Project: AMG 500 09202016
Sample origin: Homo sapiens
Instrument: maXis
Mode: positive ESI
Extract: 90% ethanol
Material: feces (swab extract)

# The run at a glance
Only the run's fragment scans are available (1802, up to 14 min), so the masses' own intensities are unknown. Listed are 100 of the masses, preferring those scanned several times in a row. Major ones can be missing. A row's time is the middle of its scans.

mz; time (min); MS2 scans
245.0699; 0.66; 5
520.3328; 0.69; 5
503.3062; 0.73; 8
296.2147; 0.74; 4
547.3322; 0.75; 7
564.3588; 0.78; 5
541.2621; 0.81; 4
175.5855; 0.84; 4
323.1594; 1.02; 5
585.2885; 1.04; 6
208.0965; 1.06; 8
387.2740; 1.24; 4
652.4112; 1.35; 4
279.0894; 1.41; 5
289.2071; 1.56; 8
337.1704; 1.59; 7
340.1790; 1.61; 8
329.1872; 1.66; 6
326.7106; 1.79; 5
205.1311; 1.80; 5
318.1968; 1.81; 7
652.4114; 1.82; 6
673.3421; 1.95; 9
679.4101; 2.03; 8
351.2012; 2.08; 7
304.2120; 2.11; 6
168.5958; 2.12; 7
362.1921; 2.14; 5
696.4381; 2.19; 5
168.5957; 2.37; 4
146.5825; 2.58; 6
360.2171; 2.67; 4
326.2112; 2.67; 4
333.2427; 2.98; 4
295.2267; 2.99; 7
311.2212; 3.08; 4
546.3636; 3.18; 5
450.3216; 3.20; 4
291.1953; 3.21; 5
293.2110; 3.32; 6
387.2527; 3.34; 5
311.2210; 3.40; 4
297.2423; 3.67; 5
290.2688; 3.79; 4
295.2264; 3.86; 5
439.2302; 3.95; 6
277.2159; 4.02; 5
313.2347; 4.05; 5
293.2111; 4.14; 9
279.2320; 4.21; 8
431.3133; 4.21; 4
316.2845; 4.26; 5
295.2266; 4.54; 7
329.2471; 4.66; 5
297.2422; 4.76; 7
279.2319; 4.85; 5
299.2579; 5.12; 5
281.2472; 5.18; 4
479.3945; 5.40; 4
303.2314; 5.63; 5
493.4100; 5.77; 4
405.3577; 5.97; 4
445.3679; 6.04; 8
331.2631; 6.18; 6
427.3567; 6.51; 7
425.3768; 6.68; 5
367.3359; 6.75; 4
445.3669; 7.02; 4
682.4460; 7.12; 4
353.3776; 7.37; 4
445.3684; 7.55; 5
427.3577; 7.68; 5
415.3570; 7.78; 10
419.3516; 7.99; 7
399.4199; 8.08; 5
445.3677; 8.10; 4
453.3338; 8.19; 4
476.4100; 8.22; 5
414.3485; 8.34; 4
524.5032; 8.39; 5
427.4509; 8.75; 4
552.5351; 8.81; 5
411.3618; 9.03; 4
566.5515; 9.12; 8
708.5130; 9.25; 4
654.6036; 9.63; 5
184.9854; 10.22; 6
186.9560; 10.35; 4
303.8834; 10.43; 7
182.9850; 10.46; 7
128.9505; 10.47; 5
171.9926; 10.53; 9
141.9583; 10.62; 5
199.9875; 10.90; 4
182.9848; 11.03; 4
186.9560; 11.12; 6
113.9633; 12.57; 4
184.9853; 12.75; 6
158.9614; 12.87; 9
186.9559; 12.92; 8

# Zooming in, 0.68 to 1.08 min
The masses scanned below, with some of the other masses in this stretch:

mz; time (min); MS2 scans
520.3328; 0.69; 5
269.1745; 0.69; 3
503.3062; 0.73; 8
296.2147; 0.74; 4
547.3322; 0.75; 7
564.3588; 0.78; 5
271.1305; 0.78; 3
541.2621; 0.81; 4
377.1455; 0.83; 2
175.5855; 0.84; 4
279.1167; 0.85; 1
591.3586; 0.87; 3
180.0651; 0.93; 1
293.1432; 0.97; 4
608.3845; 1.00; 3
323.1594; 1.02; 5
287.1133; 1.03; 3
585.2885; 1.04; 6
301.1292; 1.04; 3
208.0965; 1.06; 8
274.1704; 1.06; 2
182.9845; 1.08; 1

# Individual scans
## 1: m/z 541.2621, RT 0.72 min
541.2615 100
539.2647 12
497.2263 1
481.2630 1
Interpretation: Tentative composition C22H46KO12+. Another ion of the same compound would help confirm this.

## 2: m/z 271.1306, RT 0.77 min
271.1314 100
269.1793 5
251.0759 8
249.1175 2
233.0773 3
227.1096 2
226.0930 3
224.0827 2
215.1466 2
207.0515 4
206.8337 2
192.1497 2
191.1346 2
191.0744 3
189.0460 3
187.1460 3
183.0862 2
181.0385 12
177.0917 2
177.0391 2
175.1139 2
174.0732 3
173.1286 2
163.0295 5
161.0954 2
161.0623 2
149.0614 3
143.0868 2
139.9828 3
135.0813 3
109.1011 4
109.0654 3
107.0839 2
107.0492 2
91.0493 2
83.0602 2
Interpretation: By mass alone: 173.1286 C8H17N2O2+, 109.1011 C8H13+, 107.0492 C7H7O+, 83.0602 C4H7N2+. No formula scored well. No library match.

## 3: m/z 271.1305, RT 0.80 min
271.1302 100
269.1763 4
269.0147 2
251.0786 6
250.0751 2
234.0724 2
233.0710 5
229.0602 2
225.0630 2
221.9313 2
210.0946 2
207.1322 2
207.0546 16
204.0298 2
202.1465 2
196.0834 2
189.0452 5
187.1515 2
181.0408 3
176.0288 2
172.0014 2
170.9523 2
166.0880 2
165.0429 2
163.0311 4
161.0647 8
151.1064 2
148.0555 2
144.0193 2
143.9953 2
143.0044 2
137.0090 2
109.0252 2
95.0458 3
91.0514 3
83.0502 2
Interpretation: Tentative composition C15H20NaO3+.

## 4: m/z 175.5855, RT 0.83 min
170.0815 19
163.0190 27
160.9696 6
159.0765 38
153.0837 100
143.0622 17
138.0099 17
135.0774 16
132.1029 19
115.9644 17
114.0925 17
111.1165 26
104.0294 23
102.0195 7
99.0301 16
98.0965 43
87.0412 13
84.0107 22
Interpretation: No formula scored well. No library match.

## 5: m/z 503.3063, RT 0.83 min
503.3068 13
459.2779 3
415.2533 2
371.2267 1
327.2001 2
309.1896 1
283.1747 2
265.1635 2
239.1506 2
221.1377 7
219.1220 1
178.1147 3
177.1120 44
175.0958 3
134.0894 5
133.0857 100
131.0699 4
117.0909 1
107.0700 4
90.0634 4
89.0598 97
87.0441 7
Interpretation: [M+H]+, C22H46O12, OCCOCCOCCOCCOCCOCCOCCOCCOCCOCCOCCO, undecaethylene glycol [level 2].
Peak assignments:
- 87.0441 C4H7O2+
- 89.0598 C4H9O2+ from *CCOCCO
- 107.0700 C4H11O3+ from *OCCOCCO
- 117.0909 C6H13O2+
- 131.0699 C6H11O3+
- 133.0857 C6H13O3+ from *CCOCCOCCO
- 175.0958 C8H15O4+
- 177.1120 C8H17O4+ from *CCOCCOCCOCCO
- 221.1377 C10H21O5+ from *CCOCCOCCOCCOCCO
- 265.1635 C12H25O6+ from *CCOCCOCCOCCOCCOCCO
- 283.1747 C12H27O7+ from *OCCOCCOCCOCCOCCOCCO
- 327.2001 C14H31O8+ from *OCCOCCOCCOCCOCCOCCOCCO
- 503.3068 C22H47O12+ (precursor)

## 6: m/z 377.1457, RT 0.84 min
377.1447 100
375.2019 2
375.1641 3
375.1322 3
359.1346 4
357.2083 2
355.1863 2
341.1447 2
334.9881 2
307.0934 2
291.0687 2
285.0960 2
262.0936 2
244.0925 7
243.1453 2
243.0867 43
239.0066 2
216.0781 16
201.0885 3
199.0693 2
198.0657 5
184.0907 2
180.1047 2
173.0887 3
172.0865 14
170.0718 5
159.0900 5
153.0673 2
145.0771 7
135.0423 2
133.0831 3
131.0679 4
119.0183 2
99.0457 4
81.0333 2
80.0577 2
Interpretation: Tentatively Riboflavin, Cc1cc2nc3c(=O)[nH]c(=O)nc-3n(CC(O)C(O)C(O)CO)c2cc1C (C17H20N4O6, [M+H]+). Estimated probability 0.58.
Peak assignments:
- 81.0333 C5H5O+
- 170.0718 C10H8N3+
- 172.0865 C10H10N3+
- 198.0657 C11H8N3O+
- 216.0781 C13H12O3+•
- 359.1346 C17H19N4O5+ (loss of H2O)
- 377.1447 C17H21N4O6+ (precursor)
Chance of each structure for C17H20N4O6 [M+H]+:
- 0.58 Riboflavin, Cc1cc2nc3c(=O)[nH]c(=O)nc-3n(CC(O)C(O)C(O)CO)c2cc1C
- 0.06 Cc1ccc2c(nc3c(=O)[nH]c(=O)nc-3n2CC(O)C(O)C(O)CO)c1C
- 0.36 not listed

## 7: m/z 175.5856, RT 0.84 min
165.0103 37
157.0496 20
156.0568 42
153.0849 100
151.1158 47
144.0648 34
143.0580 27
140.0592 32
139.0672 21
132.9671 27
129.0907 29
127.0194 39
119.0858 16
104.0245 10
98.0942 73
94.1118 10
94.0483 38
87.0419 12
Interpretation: No formula scored well. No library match.

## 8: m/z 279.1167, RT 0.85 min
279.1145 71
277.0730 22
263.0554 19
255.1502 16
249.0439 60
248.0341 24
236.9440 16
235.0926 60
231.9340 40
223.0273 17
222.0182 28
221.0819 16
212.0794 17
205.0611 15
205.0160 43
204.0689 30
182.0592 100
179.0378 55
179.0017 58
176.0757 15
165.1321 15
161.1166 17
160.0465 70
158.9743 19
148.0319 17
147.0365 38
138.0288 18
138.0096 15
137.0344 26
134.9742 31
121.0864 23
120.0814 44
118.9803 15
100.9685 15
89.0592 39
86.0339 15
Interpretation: By mass alone: 89.0592 C4H9O2+. No formula scored well. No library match.

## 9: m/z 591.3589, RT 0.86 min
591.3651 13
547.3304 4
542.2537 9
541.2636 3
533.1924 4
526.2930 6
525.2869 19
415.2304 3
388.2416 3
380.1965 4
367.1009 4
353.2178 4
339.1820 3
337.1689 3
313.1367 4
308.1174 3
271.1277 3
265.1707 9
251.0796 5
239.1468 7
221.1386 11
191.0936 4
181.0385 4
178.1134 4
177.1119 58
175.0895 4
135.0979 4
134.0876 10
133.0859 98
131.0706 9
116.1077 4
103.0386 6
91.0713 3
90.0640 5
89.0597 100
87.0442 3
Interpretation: Likely HO-PEG13-OH, OCCOCCOCCOCCOCCOCCOCCOCCOCCOCCOCCOCCOCCO (C26H54O14, [M+H]+). Estimated probability 0.89.
Peak assignments:
- 89.0597 C4H9O2+ from *CCOCCO
- 103.0386 C4H7O3+
- 131.0706 C6H11O3+
- 133.0859 C6H13O3+ from *CCOCCOCCO
- 177.1119 C8H17O4+ from *CCOCCOCCOCCO
- 221.1386 C10H21O5+ from *CCOCCOCCOCCOCCO
Chance of each structure for C26H54O14 [M+H]+:
- 0.89 HO-PEG13-OH, OCCOCCOCCOCCOCCOCCOCCOCCOCCOCCOCCOCCOCCO
- 0.11 not listed

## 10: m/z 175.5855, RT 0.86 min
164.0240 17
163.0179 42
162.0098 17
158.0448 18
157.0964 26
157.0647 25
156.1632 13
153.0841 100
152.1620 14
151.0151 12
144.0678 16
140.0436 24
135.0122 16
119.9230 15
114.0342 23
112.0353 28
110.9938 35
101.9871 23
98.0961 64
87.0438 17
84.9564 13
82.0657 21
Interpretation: No formula scored well. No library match.

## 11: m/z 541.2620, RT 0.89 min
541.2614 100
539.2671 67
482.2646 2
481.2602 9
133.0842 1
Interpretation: Appears at about the same time as scan 5, and together they fit one molecule, C22H46O12, as [M+H]+ there and [M+K]+ here. So this ion is probably C22H46KO12+.

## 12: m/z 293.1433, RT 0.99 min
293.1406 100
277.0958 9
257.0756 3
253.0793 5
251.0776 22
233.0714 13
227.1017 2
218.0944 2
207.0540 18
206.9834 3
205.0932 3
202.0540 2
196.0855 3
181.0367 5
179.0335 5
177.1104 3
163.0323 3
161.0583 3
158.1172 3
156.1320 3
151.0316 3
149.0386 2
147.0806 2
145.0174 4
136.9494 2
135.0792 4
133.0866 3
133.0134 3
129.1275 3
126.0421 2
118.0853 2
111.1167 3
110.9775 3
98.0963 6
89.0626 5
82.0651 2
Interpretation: By mass alone: 129.1275 C8H17O+, 111.1167 C8H15+, 98.0963 C6H12N+, 82.0651 C5H8N+. No formula scored well. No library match.

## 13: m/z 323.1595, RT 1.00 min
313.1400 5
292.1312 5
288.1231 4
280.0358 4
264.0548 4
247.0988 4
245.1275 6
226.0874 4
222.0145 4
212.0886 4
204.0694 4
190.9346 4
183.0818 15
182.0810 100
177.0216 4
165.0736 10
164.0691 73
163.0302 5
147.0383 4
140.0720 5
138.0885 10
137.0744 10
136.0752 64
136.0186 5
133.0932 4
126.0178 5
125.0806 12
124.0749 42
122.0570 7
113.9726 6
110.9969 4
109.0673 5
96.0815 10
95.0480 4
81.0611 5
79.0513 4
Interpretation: Likely formula C16H22N2O5 ([M+H]+, ion C16H23N2O5+). A better scan would help confirm this. Estimated probability 0.72.
Peak assignments:
- 95.0480 C6H7O+
- 96.0815 C6H10N+
- 124.0749 C7H10NO+
- 126.0178 C5H4NO3+
- 136.0752 C8H10NO+
- 182.0810 C9H12NO3+
- 245.1275 C14H17N2O2+ (loss of C2H6O3)
- 288.1231 C16H18NO4+ (loss of H2O + NH3)

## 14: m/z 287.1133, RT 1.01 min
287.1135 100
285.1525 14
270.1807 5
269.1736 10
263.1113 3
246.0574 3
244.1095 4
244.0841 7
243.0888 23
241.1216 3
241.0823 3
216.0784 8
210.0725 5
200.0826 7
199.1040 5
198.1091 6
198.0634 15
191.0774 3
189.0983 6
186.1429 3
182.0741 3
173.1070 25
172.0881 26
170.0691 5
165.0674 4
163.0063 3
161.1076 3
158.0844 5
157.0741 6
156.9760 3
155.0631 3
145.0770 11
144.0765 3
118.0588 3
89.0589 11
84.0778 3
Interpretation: Tentatively 10-(2-hydroxyethyl)-7,8-dimethylbenzo[g]pteridine-2,4-dione, Cc1cc2nc3c(=O)[nH]c(=O)nc-3n(CCO)c2cc1C (C14H14N4O3, [M+H]+).

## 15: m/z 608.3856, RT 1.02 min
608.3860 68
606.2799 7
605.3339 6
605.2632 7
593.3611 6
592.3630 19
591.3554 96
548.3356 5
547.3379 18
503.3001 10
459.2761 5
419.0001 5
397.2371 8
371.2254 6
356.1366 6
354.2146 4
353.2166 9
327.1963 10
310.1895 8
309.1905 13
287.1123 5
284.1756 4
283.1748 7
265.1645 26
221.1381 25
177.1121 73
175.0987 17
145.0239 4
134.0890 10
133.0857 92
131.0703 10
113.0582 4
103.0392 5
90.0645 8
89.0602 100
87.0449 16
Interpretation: Likely HO-PEG13-OH, OCCOCCOCCOCCOCCOCCOCCOCCOCCOCCOCCOCCOCCO (C26H54O14, [M+NH4]+). Estimated probability 0.85.
Peak assignments:
- 87.0449 C4H7O2+
- 89.0602 C4H9O2+ from *CCOCCO
- 103.0392 C4H7O3+
- 131.0703 C6H11O3+
- 133.0857 C6H13O3+ from *CCOCCOCCO
- 175.0987 C11H13NO+•
- 177.1121 C8H17O4+ from *CCOCCOCCOCCO
- 221.1381 C10H21O5+ from *CCOCCOCCOCCOCCO
- 265.1645 C12H25O6+ from *CCOCCOCCOCCOCCOCCO
- 283.1748 C12H27O7+ from *OCCOCCOCCOCCOCCOCCO
- 287.1123 C13H19O7+
- 309.1905 C14H29O7+ from *CCOCCOCCOCCOCCOCCOCCO
- 591.3554 C26H55O14+ (loss of NH3)
- 608.3860 C26H58NO14+ (precursor)
Chance of each structure for C26H54O14 [M+NH4]+:
- 0.85 HO-PEG13-OH, OCCOCCOCCOCCOCCOCCOCCOCCOCCOCCOCCOCCOCCO
- 0.15 not listed

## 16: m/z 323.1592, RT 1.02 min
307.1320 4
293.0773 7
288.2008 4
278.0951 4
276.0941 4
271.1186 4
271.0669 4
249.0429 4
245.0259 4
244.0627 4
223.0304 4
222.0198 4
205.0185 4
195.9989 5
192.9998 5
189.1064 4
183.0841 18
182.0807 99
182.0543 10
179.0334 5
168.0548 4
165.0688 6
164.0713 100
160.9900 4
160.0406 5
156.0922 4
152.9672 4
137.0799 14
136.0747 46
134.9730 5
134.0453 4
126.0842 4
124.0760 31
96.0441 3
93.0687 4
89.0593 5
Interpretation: Likely formula C16H22N2O5 ([M+H]+, ion C16H23N2O5+). A better scan would help confirm this. Estimated probability 0.70.
Peak assignments:
- 89.0593 C4H9O2+
- 124.0760 C7H10NO+
- 136.0747 C8H10NO+
- 164.0713 C9H10NO2+
- 165.0688 C13H9+
- 179.0334 C9H7O4+
- 182.0807 C9H12NO3+

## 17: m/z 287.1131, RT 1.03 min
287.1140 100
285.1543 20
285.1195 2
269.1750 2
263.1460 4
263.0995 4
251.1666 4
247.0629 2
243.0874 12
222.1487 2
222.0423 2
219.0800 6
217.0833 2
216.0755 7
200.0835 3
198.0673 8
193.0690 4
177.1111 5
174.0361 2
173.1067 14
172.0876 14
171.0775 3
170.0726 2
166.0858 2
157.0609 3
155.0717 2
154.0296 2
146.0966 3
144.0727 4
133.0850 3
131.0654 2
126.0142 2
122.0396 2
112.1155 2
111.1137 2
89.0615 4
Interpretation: Tentative composition C14H15N4O3+.

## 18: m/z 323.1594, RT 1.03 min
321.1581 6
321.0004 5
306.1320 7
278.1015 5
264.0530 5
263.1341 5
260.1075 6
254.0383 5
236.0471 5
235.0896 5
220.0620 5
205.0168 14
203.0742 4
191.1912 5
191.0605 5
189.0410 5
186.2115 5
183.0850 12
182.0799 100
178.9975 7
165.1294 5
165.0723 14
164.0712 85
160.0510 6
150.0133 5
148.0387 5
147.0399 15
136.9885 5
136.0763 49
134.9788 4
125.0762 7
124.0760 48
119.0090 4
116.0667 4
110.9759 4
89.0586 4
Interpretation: Likely formula C16H22N2O5 ([M+H]+, ion C16H23N2O5+). A better scan would help confirm this. Estimated probability 0.73.
Peak assignments:
- 89.0586 C4H9O2+
- 119.0090 C2H3N2O4+
- 124.0760 C7H10NO+
- 136.0763 C8H10NO+
- 147.0399 C4H7N2O4+
- 148.0387 C8H6NO2+
- 164.0712 C9H10NO2+
- 182.0799 C9H12NO3+
- 191.0605 C13H7N2+
- 278.1015 C14H16NO5+ (loss of C2H7N)
- 306.1320 C16H20NO5+ (loss of NH3)

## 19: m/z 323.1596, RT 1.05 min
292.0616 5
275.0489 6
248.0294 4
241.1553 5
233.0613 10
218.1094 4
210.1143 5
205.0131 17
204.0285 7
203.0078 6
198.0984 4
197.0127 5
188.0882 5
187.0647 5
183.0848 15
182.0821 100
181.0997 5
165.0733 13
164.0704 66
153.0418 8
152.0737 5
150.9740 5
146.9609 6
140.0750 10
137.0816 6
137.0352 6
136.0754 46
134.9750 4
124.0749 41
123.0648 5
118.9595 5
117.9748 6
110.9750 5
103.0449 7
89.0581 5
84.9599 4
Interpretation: Likely formula C16H22N2O5 ([M+H]+, ion C16H23N2O5+). A better scan would help confirm this. Estimated probability 0.73.
Peak assignments:
- 123.0648 C4H11O4+
- 124.0749 C7H10NO+
- 136.0754 C8H10NO+
- 137.0352 C6H5N2O2+
- 164.0704 C9H10NO2+

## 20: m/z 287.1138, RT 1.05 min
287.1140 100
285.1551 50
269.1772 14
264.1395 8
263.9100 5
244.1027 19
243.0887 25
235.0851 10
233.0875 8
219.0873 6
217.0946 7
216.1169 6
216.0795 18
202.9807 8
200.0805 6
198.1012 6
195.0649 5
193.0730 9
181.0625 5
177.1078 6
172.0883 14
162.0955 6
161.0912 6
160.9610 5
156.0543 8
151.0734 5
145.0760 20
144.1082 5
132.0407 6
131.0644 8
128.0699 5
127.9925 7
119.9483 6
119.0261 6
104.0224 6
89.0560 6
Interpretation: Tentative composition C14H15N4O3+.

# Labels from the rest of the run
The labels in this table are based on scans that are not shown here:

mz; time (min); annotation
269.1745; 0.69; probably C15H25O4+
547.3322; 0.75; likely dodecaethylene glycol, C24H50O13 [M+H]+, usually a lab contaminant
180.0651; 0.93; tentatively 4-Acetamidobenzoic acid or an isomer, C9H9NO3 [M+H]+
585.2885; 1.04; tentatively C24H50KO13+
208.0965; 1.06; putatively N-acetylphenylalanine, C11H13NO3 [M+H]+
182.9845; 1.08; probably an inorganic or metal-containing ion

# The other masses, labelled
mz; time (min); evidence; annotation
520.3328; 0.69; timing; probably [M+NH4]+ of the molecule that gives 503.3062 (putatively undecaethylene glycol), usually a lab contaminant
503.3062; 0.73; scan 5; putatively undecaethylene glycol, C22H46O12 [M+H]+, usually a lab contaminant
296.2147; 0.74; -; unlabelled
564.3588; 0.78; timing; probably [M+NH4]+ of the molecule that gives 547.3322 (likely dodecaethylene glycol), usually a lab contaminant
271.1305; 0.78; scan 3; tentatively C15H20NaO3+
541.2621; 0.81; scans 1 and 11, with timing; probably [M+K]+ of the molecule that gives 503.3062 (putatively undecaethylene glycol), usually a lab contaminant
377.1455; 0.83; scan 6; tentatively Riboflavin, C17H20N4O6 [M+H]+
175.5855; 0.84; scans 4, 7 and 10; unlabelled
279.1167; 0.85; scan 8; unlabelled
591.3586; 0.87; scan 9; likely HO-PEG13-OH, C26H54O14 [M+H]+, usually a lab contaminant
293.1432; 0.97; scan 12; unlabelled
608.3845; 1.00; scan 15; likely HO-PEG13-OH, C26H54O14 [M+NH4]+, usually a lab contaminant
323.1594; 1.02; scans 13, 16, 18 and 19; probably C16H22N2O5 [M+H]+
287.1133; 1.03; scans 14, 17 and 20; tentatively 10-(2-hydroxyethyl)-7,8-dimethylbenzo[g]pteridine-2,4-dione, C14H14N4O3 [M+H]+
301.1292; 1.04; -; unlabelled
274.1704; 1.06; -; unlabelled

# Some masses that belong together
- At 0.73 min, 3 masses probably come from one molecule, putatively undecaethylene glycol (C22H46O12), usually a lab contaminant: 503.3062 [M+H]+, 520.3328 [M+NH4]+ and 541.2621 [M+K]+.
- At 0.75 min, 2 masses probably come from one molecule, likely dodecaethylene glycol (C24H50O13), usually a lab contaminant: 547.3322 [M+H]+ and 564.3588 [M+NH4]+.